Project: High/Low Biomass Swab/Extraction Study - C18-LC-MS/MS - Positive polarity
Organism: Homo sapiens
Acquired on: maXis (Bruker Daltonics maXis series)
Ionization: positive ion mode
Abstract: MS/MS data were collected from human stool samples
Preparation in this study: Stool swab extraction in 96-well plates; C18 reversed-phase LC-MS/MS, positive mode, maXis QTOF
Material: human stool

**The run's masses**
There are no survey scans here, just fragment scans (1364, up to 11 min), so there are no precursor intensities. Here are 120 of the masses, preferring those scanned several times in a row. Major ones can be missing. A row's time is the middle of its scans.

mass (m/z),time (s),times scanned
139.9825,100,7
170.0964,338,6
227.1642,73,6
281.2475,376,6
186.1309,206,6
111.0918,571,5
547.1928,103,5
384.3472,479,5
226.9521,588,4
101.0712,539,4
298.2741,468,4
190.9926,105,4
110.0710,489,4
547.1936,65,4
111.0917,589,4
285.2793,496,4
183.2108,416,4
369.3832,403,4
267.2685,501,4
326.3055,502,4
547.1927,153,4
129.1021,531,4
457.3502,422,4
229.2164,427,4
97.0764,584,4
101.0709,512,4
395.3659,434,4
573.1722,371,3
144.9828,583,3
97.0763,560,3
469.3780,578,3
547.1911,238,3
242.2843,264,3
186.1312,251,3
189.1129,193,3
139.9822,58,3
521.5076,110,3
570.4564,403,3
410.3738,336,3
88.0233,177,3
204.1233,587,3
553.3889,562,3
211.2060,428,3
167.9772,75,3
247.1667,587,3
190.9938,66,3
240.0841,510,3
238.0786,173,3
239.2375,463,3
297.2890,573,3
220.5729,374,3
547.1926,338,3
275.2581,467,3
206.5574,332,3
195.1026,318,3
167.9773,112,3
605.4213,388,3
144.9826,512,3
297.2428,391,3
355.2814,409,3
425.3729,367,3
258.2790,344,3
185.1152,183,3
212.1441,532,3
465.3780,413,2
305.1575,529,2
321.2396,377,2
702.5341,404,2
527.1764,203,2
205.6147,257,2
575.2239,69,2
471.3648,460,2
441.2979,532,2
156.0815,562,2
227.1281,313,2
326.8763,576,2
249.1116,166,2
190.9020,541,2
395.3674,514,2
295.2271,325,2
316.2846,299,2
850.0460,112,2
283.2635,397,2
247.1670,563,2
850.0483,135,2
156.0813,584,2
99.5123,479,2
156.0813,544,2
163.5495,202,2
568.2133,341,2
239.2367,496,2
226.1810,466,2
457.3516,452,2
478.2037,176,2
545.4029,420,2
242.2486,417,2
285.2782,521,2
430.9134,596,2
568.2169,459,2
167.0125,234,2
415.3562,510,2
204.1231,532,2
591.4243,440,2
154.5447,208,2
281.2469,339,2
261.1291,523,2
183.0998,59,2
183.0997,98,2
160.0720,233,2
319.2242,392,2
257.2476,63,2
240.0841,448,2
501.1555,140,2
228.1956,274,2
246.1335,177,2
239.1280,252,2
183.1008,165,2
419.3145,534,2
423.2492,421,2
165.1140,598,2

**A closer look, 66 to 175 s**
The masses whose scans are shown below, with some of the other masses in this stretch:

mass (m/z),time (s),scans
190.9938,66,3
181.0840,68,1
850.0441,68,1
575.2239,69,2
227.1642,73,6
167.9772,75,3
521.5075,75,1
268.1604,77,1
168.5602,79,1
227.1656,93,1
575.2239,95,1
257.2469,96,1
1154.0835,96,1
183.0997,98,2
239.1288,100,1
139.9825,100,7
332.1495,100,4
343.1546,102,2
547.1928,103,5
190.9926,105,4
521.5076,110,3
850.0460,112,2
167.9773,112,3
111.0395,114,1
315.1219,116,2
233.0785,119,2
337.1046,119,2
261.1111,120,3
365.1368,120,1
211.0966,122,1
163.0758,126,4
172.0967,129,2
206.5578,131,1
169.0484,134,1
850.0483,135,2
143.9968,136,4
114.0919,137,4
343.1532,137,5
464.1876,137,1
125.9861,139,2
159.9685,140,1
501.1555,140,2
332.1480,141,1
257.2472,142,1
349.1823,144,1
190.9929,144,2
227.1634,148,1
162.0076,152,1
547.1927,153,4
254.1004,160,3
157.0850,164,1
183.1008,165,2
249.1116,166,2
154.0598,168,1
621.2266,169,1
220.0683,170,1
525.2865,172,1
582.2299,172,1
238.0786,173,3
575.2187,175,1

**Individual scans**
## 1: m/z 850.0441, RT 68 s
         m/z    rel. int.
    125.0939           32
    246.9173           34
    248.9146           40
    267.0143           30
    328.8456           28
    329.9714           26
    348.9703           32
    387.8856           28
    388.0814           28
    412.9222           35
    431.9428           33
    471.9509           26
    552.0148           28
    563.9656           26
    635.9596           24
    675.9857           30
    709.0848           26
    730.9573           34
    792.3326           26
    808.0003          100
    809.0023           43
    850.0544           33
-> Precursor loses C3H6 to 808.0003. Formula: undetermined. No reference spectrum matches.

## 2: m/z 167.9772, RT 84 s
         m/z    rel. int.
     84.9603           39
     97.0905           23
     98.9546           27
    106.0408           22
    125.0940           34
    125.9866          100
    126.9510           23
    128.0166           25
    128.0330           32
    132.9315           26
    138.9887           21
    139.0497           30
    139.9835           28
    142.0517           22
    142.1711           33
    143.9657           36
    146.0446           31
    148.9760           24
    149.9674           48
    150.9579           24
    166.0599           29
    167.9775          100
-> Precursor loses H2O to 149.9674. Formula: undetermined. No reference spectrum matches.

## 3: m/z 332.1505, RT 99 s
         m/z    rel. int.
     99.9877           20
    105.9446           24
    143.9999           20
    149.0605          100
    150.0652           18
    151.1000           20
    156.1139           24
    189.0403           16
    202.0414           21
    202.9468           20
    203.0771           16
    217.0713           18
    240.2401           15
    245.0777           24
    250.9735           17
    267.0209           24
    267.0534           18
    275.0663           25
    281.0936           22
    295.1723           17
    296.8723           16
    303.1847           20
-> Best ion formula, uncertain: C18H22NO5+. Some main peaks are unassigned, so the spectrum may be mixed.

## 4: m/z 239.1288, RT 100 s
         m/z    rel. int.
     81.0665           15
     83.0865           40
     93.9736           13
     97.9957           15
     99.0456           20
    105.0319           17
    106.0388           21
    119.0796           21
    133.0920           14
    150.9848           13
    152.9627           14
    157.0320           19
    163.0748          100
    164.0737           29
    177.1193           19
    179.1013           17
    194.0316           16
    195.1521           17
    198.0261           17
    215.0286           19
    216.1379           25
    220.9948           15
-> Best ion formula, uncertain: C13H19O4+. This scan alone may not settle the call. Some main peaks are unassigned, so the spectrum may be mixed.

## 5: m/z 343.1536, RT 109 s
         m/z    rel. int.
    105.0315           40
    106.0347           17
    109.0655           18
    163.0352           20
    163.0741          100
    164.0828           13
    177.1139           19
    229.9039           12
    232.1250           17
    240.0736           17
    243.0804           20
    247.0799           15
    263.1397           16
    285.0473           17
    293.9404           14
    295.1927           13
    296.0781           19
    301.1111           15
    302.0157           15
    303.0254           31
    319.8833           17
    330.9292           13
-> [M+H]+ of C20H22O5; a weak lead is Di(propylene glycol) dibenzoate, CC(COCC(C)OC(=O)c1ccccc1)OC(=O)c1ccccc1 or something close to it. Some main peaks are unassigned, so the spectrum may be mixed.

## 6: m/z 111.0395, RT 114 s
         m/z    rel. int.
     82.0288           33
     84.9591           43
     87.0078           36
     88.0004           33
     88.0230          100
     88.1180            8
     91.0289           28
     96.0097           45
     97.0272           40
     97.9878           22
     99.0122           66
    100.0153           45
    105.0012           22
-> Formula: undetermined. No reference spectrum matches.

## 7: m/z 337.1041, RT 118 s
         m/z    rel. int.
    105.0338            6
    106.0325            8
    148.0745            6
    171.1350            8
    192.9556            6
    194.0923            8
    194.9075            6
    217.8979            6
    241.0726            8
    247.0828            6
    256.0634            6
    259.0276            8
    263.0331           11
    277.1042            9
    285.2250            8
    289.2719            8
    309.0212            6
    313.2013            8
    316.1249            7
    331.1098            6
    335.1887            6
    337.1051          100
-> Best ion formula, uncertain: C18H18NaO5+. This ion alone may not settle the call.

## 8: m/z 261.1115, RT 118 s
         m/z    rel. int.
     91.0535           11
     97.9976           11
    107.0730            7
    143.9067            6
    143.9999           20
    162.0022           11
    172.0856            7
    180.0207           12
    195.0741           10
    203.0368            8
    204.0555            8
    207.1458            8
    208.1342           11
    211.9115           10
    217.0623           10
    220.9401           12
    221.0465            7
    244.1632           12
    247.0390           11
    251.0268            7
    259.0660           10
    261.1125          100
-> Best ion formula, uncertain: C13H18NaO4+. This ion alone may not settle the call.

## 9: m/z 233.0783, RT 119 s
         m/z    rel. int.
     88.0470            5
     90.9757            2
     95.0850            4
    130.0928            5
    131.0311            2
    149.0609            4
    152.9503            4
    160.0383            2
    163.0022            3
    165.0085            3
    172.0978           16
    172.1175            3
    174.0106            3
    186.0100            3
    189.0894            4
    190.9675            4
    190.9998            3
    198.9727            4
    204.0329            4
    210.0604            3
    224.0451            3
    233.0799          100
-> Best ion formula, uncertain: C11H14NaO4+. This ion alone may not settle the call.

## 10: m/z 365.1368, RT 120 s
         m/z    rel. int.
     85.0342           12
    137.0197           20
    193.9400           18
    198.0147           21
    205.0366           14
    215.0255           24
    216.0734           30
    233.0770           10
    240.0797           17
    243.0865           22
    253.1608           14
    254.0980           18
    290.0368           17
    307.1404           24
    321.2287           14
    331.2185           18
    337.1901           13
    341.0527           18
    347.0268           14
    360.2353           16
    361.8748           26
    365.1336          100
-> Ion formula C20H22NaO5+; adduct and structure open. This ion alone may not settle the call. Some main peaks are unassigned, so the spectrum may be mixed.

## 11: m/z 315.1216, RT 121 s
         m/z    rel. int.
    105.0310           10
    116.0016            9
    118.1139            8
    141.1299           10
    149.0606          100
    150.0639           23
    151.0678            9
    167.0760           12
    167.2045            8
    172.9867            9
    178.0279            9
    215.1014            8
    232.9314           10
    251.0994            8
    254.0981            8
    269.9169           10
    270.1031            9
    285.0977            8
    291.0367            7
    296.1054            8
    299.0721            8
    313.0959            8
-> Likely Diethylene glycol dibenzoate, O=C(OCCOCCOC(=O)c1ccccc1)c1ccccc1 (C18H18O5, [M+H]+). This scan alone may not settle the call.
Fragment ions:
149.0606: C9H9O2+ (*CCOC(=O)c1ccccc1)
Chance of each structure for C18H18O5 [M+H]+:
Diethylene glycol dibenzoate, O=C(OCCOCCOC(=O)c1ccccc1)c1ccccc1 (0.70)
none of these (0.30)

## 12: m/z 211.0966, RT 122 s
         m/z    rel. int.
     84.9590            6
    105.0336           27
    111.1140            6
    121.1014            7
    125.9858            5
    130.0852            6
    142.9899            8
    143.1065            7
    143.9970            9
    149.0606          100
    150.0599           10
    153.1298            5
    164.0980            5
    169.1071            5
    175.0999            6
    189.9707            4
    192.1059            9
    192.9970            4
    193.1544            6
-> Likely 2-(2-Hydroxyethoxy)ethyl benzoate, O=C(OCCOCCO)c1ccccc1 (C11H14O4, [M+H]+). Likely class: Benzene and substituted derivatives. This scan alone may not settle the call.
Fragment ions:
105.0336: C7H5O+ benzoyl
121.1014: C9H13+
149.0606: C9H9O2+ (*CCOC(=O)c1ccccc1)
Chance of each structure for C11H14O4 [M+H]+:
2-(2-Hydroxyethoxy)ethyl benzoate, O=C(OCCOCCO)c1ccccc1 (0.71)
none of these (0.29)

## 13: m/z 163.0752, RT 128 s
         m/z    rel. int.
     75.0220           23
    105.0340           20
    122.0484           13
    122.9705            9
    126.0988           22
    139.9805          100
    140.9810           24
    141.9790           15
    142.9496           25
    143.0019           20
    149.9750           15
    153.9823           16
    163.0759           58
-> Best ion formula, uncertain: C10H11O2+. This scan alone may not settle the call. Some main peaks are unassigned, so the spectrum may be mixed.

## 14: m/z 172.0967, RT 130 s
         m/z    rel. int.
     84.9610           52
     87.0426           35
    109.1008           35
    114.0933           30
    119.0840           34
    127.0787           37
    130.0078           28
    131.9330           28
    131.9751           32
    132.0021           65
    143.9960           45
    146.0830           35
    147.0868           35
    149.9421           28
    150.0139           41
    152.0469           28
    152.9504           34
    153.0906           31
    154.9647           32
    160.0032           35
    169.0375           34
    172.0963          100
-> Best ion formula, uncertain: C8H14NO3+. This scan alone may not settle the call. Some main peaks are unassigned, so the spectrum may be mixed.

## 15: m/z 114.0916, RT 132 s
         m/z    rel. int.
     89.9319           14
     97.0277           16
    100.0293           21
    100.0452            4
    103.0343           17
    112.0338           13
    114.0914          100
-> Best ion formula, uncertain: C6H12NO+.

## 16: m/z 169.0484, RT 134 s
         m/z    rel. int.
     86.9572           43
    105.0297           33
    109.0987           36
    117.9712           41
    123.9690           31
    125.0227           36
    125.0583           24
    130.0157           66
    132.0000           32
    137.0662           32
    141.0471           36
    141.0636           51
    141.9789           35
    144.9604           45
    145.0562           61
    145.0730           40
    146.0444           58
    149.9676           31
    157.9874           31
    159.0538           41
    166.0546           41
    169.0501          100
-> Best ion formula, uncertain: C8H9O4+. This scan alone may not settle the call. Some main peaks are unassigned, so the spectrum may be mixed.

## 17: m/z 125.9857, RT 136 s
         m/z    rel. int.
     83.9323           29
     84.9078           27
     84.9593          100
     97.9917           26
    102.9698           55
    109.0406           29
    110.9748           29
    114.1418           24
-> Likely inorganic or metal-containing ion.

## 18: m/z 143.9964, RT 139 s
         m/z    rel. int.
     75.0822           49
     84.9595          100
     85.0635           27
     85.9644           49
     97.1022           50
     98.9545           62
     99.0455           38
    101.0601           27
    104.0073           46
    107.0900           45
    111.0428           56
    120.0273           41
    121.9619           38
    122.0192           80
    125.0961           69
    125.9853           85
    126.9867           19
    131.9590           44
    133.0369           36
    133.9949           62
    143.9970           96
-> Precursor loses H2O to 125.9853. Formula: undetermined. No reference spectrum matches.

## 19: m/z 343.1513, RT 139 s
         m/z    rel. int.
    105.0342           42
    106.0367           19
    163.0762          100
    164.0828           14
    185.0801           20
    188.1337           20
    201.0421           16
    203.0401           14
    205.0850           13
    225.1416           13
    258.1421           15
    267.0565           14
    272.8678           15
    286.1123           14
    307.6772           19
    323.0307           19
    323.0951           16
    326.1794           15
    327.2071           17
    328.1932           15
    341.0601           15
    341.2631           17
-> Best ion formula, uncertain: C20H23O5+. This scan alone may not settle the call. Some main peaks are unassigned, so the spectrum may be mixed.

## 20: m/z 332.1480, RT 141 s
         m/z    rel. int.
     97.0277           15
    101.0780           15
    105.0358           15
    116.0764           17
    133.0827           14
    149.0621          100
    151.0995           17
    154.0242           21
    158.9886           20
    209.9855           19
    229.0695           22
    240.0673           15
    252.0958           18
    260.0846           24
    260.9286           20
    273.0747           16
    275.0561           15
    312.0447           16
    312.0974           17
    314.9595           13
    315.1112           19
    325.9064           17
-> Best ion formula, uncertain: C18H22NO5+. This scan alone may not settle the call. Some main peaks are unassigned, so the spectrum may be mixed.

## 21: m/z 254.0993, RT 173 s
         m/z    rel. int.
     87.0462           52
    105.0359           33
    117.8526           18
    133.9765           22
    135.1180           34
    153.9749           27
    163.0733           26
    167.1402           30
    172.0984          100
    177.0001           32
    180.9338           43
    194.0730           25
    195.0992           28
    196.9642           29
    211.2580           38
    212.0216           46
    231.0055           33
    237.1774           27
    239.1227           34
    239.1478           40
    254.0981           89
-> Ion formula C10H17NNaO5+; adduct and structure open. This scan alone may not settle the call. Some main peaks are unassigned, so the spectrum may be mixed.

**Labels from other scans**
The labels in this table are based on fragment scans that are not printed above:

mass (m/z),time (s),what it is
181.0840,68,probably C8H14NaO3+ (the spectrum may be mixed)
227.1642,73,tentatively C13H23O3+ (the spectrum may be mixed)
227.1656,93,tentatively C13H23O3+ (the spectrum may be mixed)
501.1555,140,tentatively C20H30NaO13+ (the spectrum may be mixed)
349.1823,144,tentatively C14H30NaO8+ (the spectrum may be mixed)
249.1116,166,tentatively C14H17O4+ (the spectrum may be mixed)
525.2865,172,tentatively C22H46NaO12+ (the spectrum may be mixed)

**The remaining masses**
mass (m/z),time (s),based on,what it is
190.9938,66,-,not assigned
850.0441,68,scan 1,not assigned
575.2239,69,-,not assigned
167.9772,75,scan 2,not assigned
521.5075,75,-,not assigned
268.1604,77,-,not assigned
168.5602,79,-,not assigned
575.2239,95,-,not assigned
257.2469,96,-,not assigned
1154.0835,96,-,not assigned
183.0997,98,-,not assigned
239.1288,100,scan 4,tentatively C13H19O4+ (the spectrum may be mixed)
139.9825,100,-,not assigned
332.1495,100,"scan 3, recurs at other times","tentatively C18H22NO5+ (the spectrum may be mixed) (perhaps background, or a peak's tail)"
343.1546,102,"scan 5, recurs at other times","tentatively Di(propylene glycol) dibenzoate or an isomer, C20H22O5 [M+H]+ (the spectrum may be mixed), usually a lab contaminant (perhaps background, or a peak's tail)"
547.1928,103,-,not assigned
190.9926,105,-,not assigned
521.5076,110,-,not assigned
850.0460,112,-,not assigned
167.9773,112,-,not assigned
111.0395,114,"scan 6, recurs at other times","not assigned (perhaps background, or a peak's tail)"
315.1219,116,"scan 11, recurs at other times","likely Diethylene glycol dibenzoate, C18H18O5 [M+H]+, usually a lab contaminant (perhaps background, or a peak's tail)"
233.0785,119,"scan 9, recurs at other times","tentatively C11H14NaO4+ (perhaps background, or a peak's tail)"
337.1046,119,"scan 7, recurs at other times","tentatively C18H18NaO5+ (perhaps background, or a peak's tail)"
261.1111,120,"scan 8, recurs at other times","tentatively C13H18NaO4+ (perhaps background, or a peak's tail)"
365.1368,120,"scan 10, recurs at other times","probably C20H22NaO5+ (the spectrum may be mixed) (perhaps background, or a peak's tail)"
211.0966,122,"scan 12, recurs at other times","likely 2-(2-Hydroxyethoxy)ethyl benzoate, C11H14O4 [M+H]+, usually a lab contaminant (perhaps background, or a peak's tail)"
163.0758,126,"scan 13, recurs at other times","tentatively C10H11O2+ (the spectrum may be mixed) (perhaps background, or a peak's tail)"
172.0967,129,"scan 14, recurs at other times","tentatively C8H14NO3+ (the spectrum may be mixed) (perhaps background, or a peak's tail)"
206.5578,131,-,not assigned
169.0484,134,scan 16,tentatively C8H9O4+ (the spectrum may be mixed)
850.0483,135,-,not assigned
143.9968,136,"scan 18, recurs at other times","not assigned (perhaps background, or a peak's tail)"
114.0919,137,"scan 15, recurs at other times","tentatively C6H12NO+ (perhaps background, or a peak's tail)"
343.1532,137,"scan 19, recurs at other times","tentatively C20H23O5+ (the spectrum may be mixed) (perhaps background, or a peak's tail)"
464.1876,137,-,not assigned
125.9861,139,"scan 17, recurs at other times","probably an inorganic or metal-containing ion (perhaps background, or a peak's tail)"
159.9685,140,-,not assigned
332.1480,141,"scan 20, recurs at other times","tentatively C18H22NO5+ (the spectrum may be mixed) (perhaps background, or a peak's tail)"
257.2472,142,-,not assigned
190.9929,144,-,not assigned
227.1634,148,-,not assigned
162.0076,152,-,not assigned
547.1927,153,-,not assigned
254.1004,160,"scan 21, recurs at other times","probably C10H17NNaO5+ (the spectrum may be mixed) (perhaps background, or a peak's tail)"
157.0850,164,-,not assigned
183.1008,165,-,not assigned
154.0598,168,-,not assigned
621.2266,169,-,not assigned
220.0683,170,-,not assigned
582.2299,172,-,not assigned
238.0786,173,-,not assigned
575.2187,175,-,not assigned